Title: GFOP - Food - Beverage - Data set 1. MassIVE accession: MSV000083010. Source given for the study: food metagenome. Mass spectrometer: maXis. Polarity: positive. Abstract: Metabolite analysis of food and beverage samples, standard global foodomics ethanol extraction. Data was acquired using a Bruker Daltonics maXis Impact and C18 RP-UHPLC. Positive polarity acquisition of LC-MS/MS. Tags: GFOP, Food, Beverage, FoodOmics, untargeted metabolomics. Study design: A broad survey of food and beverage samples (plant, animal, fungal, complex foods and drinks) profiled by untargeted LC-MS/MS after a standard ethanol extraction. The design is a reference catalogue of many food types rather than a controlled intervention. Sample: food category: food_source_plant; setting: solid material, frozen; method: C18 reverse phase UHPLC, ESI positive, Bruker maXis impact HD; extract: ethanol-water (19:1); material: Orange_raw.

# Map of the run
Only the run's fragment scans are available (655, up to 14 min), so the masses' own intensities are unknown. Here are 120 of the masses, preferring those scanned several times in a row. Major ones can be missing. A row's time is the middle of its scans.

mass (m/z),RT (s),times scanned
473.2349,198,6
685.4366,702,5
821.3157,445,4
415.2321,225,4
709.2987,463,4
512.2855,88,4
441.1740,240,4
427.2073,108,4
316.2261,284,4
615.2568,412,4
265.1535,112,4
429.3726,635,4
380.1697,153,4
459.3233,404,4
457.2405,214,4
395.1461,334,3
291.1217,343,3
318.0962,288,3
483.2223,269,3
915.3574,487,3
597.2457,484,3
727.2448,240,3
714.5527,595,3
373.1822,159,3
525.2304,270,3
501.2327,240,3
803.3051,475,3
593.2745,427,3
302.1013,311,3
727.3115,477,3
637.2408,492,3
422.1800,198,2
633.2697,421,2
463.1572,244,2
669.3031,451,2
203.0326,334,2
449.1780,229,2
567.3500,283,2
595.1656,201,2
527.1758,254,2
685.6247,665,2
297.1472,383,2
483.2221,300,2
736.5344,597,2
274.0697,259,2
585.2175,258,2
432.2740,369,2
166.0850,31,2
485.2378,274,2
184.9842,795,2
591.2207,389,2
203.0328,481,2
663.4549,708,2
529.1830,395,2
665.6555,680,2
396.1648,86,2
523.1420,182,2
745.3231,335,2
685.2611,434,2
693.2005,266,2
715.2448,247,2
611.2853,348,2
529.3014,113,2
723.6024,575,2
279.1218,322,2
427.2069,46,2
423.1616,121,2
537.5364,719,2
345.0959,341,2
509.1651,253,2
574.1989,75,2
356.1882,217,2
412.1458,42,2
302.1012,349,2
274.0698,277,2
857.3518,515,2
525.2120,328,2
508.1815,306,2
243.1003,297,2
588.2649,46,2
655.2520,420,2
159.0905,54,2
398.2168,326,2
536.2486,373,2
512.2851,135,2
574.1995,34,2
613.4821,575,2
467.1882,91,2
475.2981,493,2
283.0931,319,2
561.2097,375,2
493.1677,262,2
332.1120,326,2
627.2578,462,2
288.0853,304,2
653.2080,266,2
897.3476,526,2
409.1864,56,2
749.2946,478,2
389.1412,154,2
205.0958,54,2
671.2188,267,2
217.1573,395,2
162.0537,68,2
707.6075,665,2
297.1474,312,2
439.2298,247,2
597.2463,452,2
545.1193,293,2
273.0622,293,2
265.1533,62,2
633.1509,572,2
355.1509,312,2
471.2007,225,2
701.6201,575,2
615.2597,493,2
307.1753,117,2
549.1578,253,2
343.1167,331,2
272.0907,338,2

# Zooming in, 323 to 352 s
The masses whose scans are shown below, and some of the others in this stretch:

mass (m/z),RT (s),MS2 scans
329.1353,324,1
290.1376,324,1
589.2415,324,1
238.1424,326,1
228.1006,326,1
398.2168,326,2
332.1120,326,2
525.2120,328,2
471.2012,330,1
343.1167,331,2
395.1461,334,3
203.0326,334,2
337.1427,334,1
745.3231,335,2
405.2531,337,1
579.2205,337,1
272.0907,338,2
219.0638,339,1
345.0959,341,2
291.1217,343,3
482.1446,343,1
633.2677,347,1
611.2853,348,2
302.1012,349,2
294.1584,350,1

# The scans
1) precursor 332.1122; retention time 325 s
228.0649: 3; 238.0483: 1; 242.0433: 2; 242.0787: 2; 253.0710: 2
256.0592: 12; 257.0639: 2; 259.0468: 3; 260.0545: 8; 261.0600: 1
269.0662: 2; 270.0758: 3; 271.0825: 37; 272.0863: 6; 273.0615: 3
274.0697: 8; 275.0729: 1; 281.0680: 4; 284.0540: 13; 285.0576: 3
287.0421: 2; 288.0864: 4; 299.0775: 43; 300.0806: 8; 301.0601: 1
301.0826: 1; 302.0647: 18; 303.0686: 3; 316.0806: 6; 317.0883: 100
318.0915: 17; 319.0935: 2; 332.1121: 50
C17H18NO6+; most likely C17H17NO6 as [M+H]+. No structure assigned. Class: Quinolines and derivatives.
Ranked candidates for C17H17NO6 [M+H]+: 1,6-dihydroxy-2,3,5-trimethoxy-10-methylacridin-9-one, COc1cc2c(c(O)c1OC)c(=O)c1ccc(O)c(OC)c1n2C 5% | Cuspanine, COc1cc2[nH]c3c(OC)c(OC)ccc3c(=O)c2c(O)c1OC 4% | Atalafoline, COc1ccc2c(=O)c3c(O)c(OC)c(O)cc3n(C)c2c1OC 4% | not listed 87%
Peaks: 256.0592 C14H10NO4+ loss of C3H8O2 | 260.0545 C13H10NO5+ loss of C4H8O | 274.0697 C14H12NO5+ loss of C3H6O | 284.0540 C15H10NO5+ | 288.0864 C15H14NO5+ loss of C2H4O | 302.0647 C15H12NO6+ loss of C2H6 | 316.0806 C16H14NO6+ loss of CH4 | 332.1121 C17H18NO6+ (precursor)

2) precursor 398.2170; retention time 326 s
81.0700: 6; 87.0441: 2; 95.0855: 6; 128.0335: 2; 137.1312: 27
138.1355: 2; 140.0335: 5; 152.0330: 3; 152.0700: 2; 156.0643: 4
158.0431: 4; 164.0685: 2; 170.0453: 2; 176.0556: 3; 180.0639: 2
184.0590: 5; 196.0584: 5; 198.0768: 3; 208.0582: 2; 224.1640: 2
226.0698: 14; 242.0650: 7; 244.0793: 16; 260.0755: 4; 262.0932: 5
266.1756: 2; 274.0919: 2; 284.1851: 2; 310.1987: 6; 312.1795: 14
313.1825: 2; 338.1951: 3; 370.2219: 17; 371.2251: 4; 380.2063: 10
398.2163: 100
The ion is C20H32NO7+.
Peaks: 81.0700 C6H9+ | 87.0441 C4H7O2+ | 95.0855 C7H11+ | 128.0335 C5H6NO3+ | 137.1312 C10H17+ | 140.0335 C6H6NO3+ | 152.0330 C7H6NO3+ | 152.0700 C8H10NO2+ | 156.0643 C7H10NO3+ | 158.0431 C6H8NO4+ | 164.0685 C9H10NO2+ | 176.0556 C6H10NO5+ | 180.0639 C9H10NO3+ | 184.0590 C8H10NO4+ | 196.0584 C9H10NO4+ | 208.0582 C10H10NO4+ | 224.1640 C13H22NO2+ | 226.0698 C10H12NO5+ | 242.0650 C10H12NO6+ | 244.0793 C10H14NO6+ | 260.0755 C10H14NO7+ | 274.0919 C11H16NO7+ | 284.1851 C15H26NO4+ | 310.1987 C17H28NO4+ loss of C3H4O3 | 312.1795 C16H26NO5+ loss of C4H6O2 | 338.1951 C18H28NO5+ loss of C2H4O2 | 370.2219 C19H32NO6+ loss of CO | 380.2063 C20H30NO6+ loss of H2O | 398.2163 C20H32NO7+ (precursor)

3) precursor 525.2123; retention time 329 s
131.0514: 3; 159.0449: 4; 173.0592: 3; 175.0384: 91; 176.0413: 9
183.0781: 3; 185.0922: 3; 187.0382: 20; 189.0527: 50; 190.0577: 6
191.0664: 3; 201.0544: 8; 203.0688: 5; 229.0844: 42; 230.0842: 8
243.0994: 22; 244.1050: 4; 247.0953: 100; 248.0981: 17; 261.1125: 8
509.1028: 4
C29H33O9+; most likely C29H32O9 as [M+H]+. No structure assigned.
Ranked candidates for C29H32O9 [M+H]+: COc1ccc2ccc(=O)oc2c1CC(OC(Cc1c(O)ccc2ccc(=O)oc12)C(C)(C)O)C(C)(C)O (in silico) 16% | not listed 84%
Peaks: 175.0384 C10H7O3+ | 187.0382 C11H7O3+ | 189.0527 C11H9O3+ | 201.0544 C12H9O3+ | 203.0688 C12H11O3+ | 229.0844 C14H13O3+ | 243.0994 C15H15O3+ | 247.0953 C14H15O4+ | 261.1125 C15H17O4+

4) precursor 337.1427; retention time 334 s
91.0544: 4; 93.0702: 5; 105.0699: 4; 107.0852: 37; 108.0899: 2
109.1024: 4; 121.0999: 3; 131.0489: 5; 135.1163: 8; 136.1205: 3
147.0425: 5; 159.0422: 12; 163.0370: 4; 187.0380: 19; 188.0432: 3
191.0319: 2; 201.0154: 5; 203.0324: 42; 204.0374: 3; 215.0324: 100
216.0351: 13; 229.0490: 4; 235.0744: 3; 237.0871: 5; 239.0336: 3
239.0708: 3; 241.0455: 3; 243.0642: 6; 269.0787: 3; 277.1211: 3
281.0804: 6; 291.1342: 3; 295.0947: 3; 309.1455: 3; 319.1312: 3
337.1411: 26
The ion is C21H21O4+.
Peaks: 91.0544 C7H7+ | 93.0702 C7H9+ | 107.0852 C8H11+ | 131.0489 C9H7O+ | 135.1163 C10H15+ | 147.0425 C9H7O2+ | 159.0422 C10H7O2+ | 187.0380 C11H7O3+ | 203.0324 C11H7O4+ | 215.0324 C12H7O4+ | 229.0490 C13H9O4+ | 243.0642 C14H11O4+ loss of C7H10 | 281.0804 C17H13O4+ loss of C4H8 | 337.1411 C21H21O4+ (precursor)

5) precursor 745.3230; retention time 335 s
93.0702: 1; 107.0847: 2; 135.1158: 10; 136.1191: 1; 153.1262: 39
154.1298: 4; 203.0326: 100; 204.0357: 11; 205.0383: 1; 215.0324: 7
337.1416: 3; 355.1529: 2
The ion is C42H49O12+. Class: Coumarins and derivatives.
Peaks: 135.1158 C10H15+ | 153.1262 C10H17O+ | 203.0326 C11H7O4+ | 215.0324 C12H7O4+

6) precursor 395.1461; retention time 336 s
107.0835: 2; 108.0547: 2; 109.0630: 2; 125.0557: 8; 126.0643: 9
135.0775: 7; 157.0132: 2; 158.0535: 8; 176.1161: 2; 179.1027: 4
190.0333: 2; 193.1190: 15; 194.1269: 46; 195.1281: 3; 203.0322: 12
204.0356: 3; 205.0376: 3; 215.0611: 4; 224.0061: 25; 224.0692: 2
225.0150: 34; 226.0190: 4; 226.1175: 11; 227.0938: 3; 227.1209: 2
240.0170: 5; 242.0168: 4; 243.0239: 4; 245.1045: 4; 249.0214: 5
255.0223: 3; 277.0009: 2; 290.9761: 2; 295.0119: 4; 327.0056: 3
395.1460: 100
The ion is C21H24NaO6+.
Peaks: 109.0630 C7H9O+ | 125.0557 C5H10NaO2+ | 135.0775 C7H12NaO+ | 179.1027 C9H16NaO2+ | 193.1190 C10H18NaO2+ | 203.0322 C11H7O4+ | 243.0239 C11H8NaO5+ | 395.1460 C21H24NaO6+ (precursor)

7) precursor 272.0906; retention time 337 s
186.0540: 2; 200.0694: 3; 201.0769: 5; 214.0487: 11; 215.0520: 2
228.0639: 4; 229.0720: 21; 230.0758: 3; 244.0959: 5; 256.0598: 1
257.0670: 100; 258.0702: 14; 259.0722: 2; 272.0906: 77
C15H14NO4+; most likely C15H13NO4 as [M+H]+. No structure assigned.
Peaks: 214.0487 C12H8NO3+ loss of C3H6O | 244.0959 C14H14NO3+ loss of CO | 272.0906 C15H14NO4+ (precursor)

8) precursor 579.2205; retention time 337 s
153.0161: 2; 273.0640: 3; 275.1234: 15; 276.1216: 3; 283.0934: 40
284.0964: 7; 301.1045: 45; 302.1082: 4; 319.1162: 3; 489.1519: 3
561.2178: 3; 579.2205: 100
The ion is C30H36NaO10+.
Peaks: 275.1234 C14H20NaO4+ | 319.1162 C17H19O6+ | 579.2205 C30H36NaO10+ (precursor)

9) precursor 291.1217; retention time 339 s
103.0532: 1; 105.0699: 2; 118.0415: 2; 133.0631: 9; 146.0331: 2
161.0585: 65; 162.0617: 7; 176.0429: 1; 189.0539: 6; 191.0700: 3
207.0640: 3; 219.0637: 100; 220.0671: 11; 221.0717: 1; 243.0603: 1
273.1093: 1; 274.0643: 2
C16H19O5+; most likely C16H18O5 as [M+H]+. No structure assigned. Class: Coumarins and derivatives.
Ranked candidates: Isosibiricin, COc1cc(OC)c2ccc(=O)oc2c1CC(=O)C(C)C as [M+H]+ 15% | Sibiricin, COc1cc(OC)c2ccc(=O)oc2c1CC1OC1(C)C as [M+H]+ 4% | Isomexoticin, COc1cc(OC)c2ccc(=O)oc2c1CC(O)C(C)(C)O as [M+H-H2O]+ 3% | not listed 78%
Peaks: 133.0631 C9H9O+ | 161.0585 C10H9O2+ | 189.0539 C11H9O3+ | 219.0637 C12H11O4+ loss of C4H8O

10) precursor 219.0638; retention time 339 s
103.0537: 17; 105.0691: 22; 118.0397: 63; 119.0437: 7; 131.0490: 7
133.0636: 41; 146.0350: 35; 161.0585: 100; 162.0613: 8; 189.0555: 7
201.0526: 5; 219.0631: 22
The ion is C12H11O4+.
Peaks: 103.0537 C8H7+ | 105.0691 C8H9+ | 131.0490 C9H7O+ loss of C3H4O3 | 133.0636 C9H9O+ loss of C3H2O3 | 161.0585 C10H9O2+ loss of C2H2O2 | 201.0526 C12H9O3+ loss of H2O | 219.0631 C12H11O4+ (precursor)

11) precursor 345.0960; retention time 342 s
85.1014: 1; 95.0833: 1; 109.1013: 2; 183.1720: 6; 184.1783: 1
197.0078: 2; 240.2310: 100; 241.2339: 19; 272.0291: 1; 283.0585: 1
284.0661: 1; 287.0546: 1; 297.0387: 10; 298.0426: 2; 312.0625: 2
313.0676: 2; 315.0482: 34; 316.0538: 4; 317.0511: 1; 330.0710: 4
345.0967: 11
The ion is C18H17O7+. Much of the strong signal is not assigned to this ion.

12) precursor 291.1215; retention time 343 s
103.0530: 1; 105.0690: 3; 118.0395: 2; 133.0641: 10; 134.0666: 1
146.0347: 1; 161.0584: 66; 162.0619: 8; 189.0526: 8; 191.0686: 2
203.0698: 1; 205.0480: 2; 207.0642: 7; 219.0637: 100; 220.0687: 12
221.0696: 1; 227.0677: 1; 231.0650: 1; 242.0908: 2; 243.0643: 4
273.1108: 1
C16H19O5+; most likely C16H18O5 as [M+H]+. No structure assigned.
Ranked candidates: Isosibiricin, COc1cc(OC)c2ccc(=O)oc2c1CC(=O)C(C)C as [M+H]+ 15% | Sibiricin, COc1cc(OC)c2ccc(=O)oc2c1CC1OC1(C)C as [M+H]+ 4% | Isomexoticin, COc1cc(OC)c2ccc(=O)oc2c1CC(O)C(C)(C)O as [M+H-H2O]+ 3% | not listed 78%
Peaks: 133.0641 C9H9O+ | 161.0584 C10H9O2+ | 189.0526 C11H9O3+ | 207.0642 C11H11O4+ loss of C5H8O | 219.0637 C12H11O4+ loss of C4H8O

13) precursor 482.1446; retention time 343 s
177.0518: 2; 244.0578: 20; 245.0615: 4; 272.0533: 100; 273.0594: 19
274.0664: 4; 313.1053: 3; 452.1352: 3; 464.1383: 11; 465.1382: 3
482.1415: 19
C25H24NO9+; most likely C25H23NO9 as [M+H]+. No structure assigned.
Peaks: 244.0578 C13H10NO4+ | 272.0533 C14H10NO5+ | 482.1415 C25H24NO9+ (precursor)

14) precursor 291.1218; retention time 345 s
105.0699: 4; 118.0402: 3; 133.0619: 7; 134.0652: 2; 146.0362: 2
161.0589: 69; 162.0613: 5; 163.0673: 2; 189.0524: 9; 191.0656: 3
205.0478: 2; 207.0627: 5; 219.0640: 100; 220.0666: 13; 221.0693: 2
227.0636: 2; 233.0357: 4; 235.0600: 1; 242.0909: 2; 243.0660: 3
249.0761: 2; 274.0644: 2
C16H19O5+; most likely C16H18O5 as [M+H]+. No structure assigned. Class: Coumarins and derivatives.
Ranked candidates: Isosibiricin, COc1cc(OC)c2ccc(=O)oc2c1CC(=O)C(C)C as [M+H]+ 15% | Sibiricin, COc1cc(OC)c2ccc(=O)oc2c1CC1OC1(C)C as [M+H]+ 4% | Isomexoticin, COc1cc(OC)c2ccc(=O)oc2c1CC(O)C(C)(C)O as [M+H-H2O]+ 3% | not listed 78%
Peaks: 161.0589 C10H9O2+ | 189.0524 C11H9O3+ | 207.0627 C11H11O4+ loss of C5H8O | 219.0640 C12H11O4+ loss of C4H8O

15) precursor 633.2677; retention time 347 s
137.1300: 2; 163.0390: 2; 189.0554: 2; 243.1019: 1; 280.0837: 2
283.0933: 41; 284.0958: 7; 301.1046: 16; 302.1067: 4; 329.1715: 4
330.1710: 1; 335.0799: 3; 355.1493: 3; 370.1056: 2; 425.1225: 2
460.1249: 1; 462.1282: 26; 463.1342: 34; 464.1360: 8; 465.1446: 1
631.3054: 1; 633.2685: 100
Best ion formula, uncertain: C34H42NaO10+. Another ion of the same compound would help confirm this.
Peaks: 163.0390 C9H7O3+ | 425.1225 C23H21O8+ | 633.2685 C34H42NaO10+ (precursor)

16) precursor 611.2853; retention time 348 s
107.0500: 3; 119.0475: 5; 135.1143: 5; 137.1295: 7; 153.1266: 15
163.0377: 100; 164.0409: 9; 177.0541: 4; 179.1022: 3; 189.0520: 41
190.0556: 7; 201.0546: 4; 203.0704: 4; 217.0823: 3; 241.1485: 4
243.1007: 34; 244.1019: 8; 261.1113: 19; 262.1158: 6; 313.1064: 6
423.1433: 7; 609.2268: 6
C34H43O10+; most likely C34H42O10 as [M+H]+. No structure assigned.
Peaks: 119.0475 C8H7O+ | 153.1266 C10H17O+ | 163.0377 C9H7O3+ | 189.0520 C11H9O3+ | 243.1007 C15H15O3+ | 261.1113 C15H17O4+ | 313.1064 C18H17O5+ | 423.1433 C24H23O7+

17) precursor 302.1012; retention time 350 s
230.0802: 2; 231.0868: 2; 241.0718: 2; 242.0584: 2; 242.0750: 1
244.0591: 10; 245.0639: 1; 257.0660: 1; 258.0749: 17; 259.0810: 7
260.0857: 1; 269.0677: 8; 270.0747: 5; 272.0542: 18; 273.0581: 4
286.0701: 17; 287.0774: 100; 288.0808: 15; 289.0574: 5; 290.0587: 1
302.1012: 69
C16H16NO5+; most likely C16H15NO5 as [M+H]+. No structure assigned.
Ranked candidates for C16H15NO5 [M+H]+: Citpressine I, COc1cc(O)c2c(=O)c3ccc(O)c(OC)c3n(C)c2c1 32% | grandisine I, COc1cc(O)c2c(=O)c3ccc(OC)c(O)c3n(C)c2c1 9% | not listed 59%
Peaks: 244.0591 C13H10NO4+ loss of C3H6O | 258.0749 C14H12NO4+ loss of C2H4O | 270.0747 C15H12NO4+ loss of CH4O | 272.0542 C14H10NO5+ loss of C2H6 | 286.0701 C15H12NO5+ loss of CH4 | 302.1012 C16H16NO5+ (precursor)

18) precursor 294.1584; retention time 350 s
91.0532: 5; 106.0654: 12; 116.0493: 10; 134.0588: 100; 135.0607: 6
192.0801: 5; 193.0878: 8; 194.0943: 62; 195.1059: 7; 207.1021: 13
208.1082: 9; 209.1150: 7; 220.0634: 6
Formula C18H19N3O ([M+H]+), rings plus double bonds: 11. No structure assigned.
Peaks: 91.0532 C7H7+ | 106.0654 C7H8N+ | 116.0493 C8H6N+ | 134.0588 C8H8NO+ | 192.0801 C14H10N+ | 194.0943 C14H12N+

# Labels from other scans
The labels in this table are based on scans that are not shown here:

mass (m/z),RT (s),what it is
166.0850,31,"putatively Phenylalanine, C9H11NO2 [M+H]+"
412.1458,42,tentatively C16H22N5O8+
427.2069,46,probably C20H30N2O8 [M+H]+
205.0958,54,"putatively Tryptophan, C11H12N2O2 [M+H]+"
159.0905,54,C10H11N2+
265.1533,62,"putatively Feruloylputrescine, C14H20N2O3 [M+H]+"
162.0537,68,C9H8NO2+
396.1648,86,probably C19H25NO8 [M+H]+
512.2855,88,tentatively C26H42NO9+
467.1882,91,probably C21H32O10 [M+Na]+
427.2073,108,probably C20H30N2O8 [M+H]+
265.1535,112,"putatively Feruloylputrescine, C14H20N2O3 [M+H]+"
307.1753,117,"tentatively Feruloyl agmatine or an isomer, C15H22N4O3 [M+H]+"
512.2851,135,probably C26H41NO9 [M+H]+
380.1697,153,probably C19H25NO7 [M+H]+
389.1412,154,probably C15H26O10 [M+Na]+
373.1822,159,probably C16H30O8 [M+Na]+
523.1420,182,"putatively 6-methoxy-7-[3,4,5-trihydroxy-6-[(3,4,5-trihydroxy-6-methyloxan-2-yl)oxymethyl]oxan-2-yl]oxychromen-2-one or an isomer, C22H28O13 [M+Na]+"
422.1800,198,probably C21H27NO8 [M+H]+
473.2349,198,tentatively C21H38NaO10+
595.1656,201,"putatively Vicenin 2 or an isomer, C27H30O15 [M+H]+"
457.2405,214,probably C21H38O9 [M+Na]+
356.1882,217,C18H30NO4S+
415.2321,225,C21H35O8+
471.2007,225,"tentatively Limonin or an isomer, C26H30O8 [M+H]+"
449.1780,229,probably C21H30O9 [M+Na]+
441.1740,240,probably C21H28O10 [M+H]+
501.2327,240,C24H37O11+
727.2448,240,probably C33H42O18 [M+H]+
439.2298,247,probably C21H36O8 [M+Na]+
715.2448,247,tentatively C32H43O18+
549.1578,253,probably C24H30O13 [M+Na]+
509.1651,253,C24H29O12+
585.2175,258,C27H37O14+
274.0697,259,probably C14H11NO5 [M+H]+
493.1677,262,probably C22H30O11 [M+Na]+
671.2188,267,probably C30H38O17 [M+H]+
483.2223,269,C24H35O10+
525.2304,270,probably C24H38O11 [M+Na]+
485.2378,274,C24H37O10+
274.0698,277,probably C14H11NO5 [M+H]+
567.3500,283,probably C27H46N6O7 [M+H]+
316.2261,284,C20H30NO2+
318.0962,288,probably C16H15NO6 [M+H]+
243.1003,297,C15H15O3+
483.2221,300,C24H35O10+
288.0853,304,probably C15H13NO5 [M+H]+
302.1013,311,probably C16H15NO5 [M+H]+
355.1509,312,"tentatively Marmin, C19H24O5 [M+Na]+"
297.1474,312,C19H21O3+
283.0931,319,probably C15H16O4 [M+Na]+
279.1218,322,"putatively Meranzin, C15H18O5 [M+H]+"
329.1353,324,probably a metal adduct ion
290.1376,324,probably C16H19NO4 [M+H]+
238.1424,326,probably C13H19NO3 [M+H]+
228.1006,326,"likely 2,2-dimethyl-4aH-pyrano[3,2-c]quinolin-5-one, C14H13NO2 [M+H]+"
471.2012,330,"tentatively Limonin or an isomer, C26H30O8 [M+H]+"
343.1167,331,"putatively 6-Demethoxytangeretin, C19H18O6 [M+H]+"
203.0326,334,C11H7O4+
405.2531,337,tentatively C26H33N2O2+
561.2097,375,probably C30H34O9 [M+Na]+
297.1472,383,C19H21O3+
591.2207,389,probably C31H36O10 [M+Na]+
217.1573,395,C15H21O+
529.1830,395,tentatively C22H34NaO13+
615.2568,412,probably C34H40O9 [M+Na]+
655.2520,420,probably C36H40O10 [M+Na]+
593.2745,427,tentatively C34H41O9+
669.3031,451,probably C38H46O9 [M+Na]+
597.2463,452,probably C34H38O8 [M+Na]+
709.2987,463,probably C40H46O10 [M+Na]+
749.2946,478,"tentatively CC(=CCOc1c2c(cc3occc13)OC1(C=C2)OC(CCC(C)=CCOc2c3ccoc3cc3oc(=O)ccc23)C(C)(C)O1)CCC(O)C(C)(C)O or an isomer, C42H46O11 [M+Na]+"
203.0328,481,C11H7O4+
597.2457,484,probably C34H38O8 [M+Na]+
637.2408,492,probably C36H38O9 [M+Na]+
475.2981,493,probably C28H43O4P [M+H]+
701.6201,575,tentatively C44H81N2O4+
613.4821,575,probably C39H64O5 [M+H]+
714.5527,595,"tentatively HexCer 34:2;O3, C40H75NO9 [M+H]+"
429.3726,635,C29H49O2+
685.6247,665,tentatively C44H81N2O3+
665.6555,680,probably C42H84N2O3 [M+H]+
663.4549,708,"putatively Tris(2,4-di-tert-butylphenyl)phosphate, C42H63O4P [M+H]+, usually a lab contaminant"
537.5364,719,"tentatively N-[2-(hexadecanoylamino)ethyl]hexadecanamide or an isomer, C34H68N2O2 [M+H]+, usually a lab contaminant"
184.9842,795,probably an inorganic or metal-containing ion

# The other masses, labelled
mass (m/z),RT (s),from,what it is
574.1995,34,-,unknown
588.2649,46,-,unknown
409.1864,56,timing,probably [2M+H]+ of the molecule that gives 205.0958 (putatively Tryptophan)
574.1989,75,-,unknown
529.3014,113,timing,probably [2M+H]+ of the molecule that gives 265.1535 (putatively Feruloylputrescine)
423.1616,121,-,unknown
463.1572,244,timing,probably [M+Na]+ of the molecule that gives 441.1740 (C21H28O10)
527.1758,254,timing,probably [M+H]+ of the molecule that gives 549.1578 (C24H30O13)
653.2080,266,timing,probably [M+H-H2O]+ of the molecule that gives 671.2188 (C30H38O17)
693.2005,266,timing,probably [M+Na]+ of the molecule that gives 671.2188 (C30H38O17)
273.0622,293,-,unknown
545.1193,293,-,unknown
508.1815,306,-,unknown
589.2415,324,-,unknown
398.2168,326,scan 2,C20H32NO7+
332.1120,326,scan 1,probably C17H17NO6 [M+H]+
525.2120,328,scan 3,probably C29H32O9 [M+H]+
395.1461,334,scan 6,C21H24NaO6+
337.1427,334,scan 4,C21H21O4+
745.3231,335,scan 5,C42H49O12+
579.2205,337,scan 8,C30H36NaO10+
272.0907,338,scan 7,probably C15H13NO4 [M+H]+
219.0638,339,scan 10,C12H11O4+
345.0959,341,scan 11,probably C18H17O7+ (the spectrum may be mixed)
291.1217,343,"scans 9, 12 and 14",probably C16H18O5 [M+H]+
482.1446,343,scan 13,probably C25H23NO9 [M+H]+
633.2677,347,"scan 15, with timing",probably [M+Na]+ of the molecule that gives 611.2853 (C34H42O10)
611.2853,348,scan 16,probably C34H42O10 [M+H]+
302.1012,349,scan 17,probably C16H15NO5 [M+H]+
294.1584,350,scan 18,probably C18H19N3O [M+H]+
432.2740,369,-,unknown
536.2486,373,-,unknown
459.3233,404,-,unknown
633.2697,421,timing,probably [M+H]+ of the molecule that gives 655.2520 (C36H40O10)
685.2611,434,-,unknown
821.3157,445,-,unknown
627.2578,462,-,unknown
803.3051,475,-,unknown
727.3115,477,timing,probably [M+H]+ of the molecule that gives 749.2946 (C42H46O11)
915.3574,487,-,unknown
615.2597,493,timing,probably [M+H]+ of the molecule that gives 637.2408 (C36H38O9)
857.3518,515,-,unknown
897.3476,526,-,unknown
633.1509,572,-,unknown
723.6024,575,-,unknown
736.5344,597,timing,probably [M+Na]+ of the molecule that gives 714.5527 (tentatively HexCer 34:2;O3)
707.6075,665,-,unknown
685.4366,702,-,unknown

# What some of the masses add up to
- At 54 s, 2 masses probably come from one molecule, putatively Tryptophan (C11H12N2O2): 205.0958 [M+H]+ and 409.1864 [2M+H]+.
- At 112 s, 2 masses probably come from one molecule, putatively Feruloylputrescine (C14H20N2O3): 265.1535 [M+H]+ and 529.3014 [2M+H]+.
- At 240 s, 2 masses probably come from one molecule, C21H28O10: 441.1740 [M+H]+ and 463.1572 [M+Na]+.
- At 253 s, 2 masses probably come from one molecule, C24H30O13: 549.1578 [M+Na]+ and 527.1758 [M+H]+.
- At 267 s, 3 masses probably come from one molecule, C30H38O17: 671.2188 [M+H]+, 693.2005 [M+Na]+ and 653.2080 [M+H-H2O]+.
- At 348 s, 2 masses probably come from one molecule, C34H42O10: 611.2853 [M+H]+ and 633.2677 [M+Na]+.
- At 420 s, 2 masses probably come from one molecule, C36H40O10: 655.2520 [M+Na]+ and 633.2697 [M+H]+.
- At 478 s, 2 masses probably come from one molecule, tentatively CC(=CCOc1c2c(cc3occc13)OC1(C=C2)OC(CCC(C)=CCOc2c3ccoc3cc3oc(=O)ccc23)C(C)(C)O1)CCC(O)C(C)(C)O or an isomer (C42H46O11): 749.2946 [M+Na]+ and 727.3115 [M+H]+.
- At 492 s, 2 masses probably come from one molecule, C36H38O9: 637.2408 [M+Na]+ and 615.2597 [M+H]+.
- At 595 s, 2 masses probably come from one molecule, tentatively HexCer 34:2;O3 (C40H75NO9): 714.5527 [M+H]+ and 736.5344 [M+Na]+.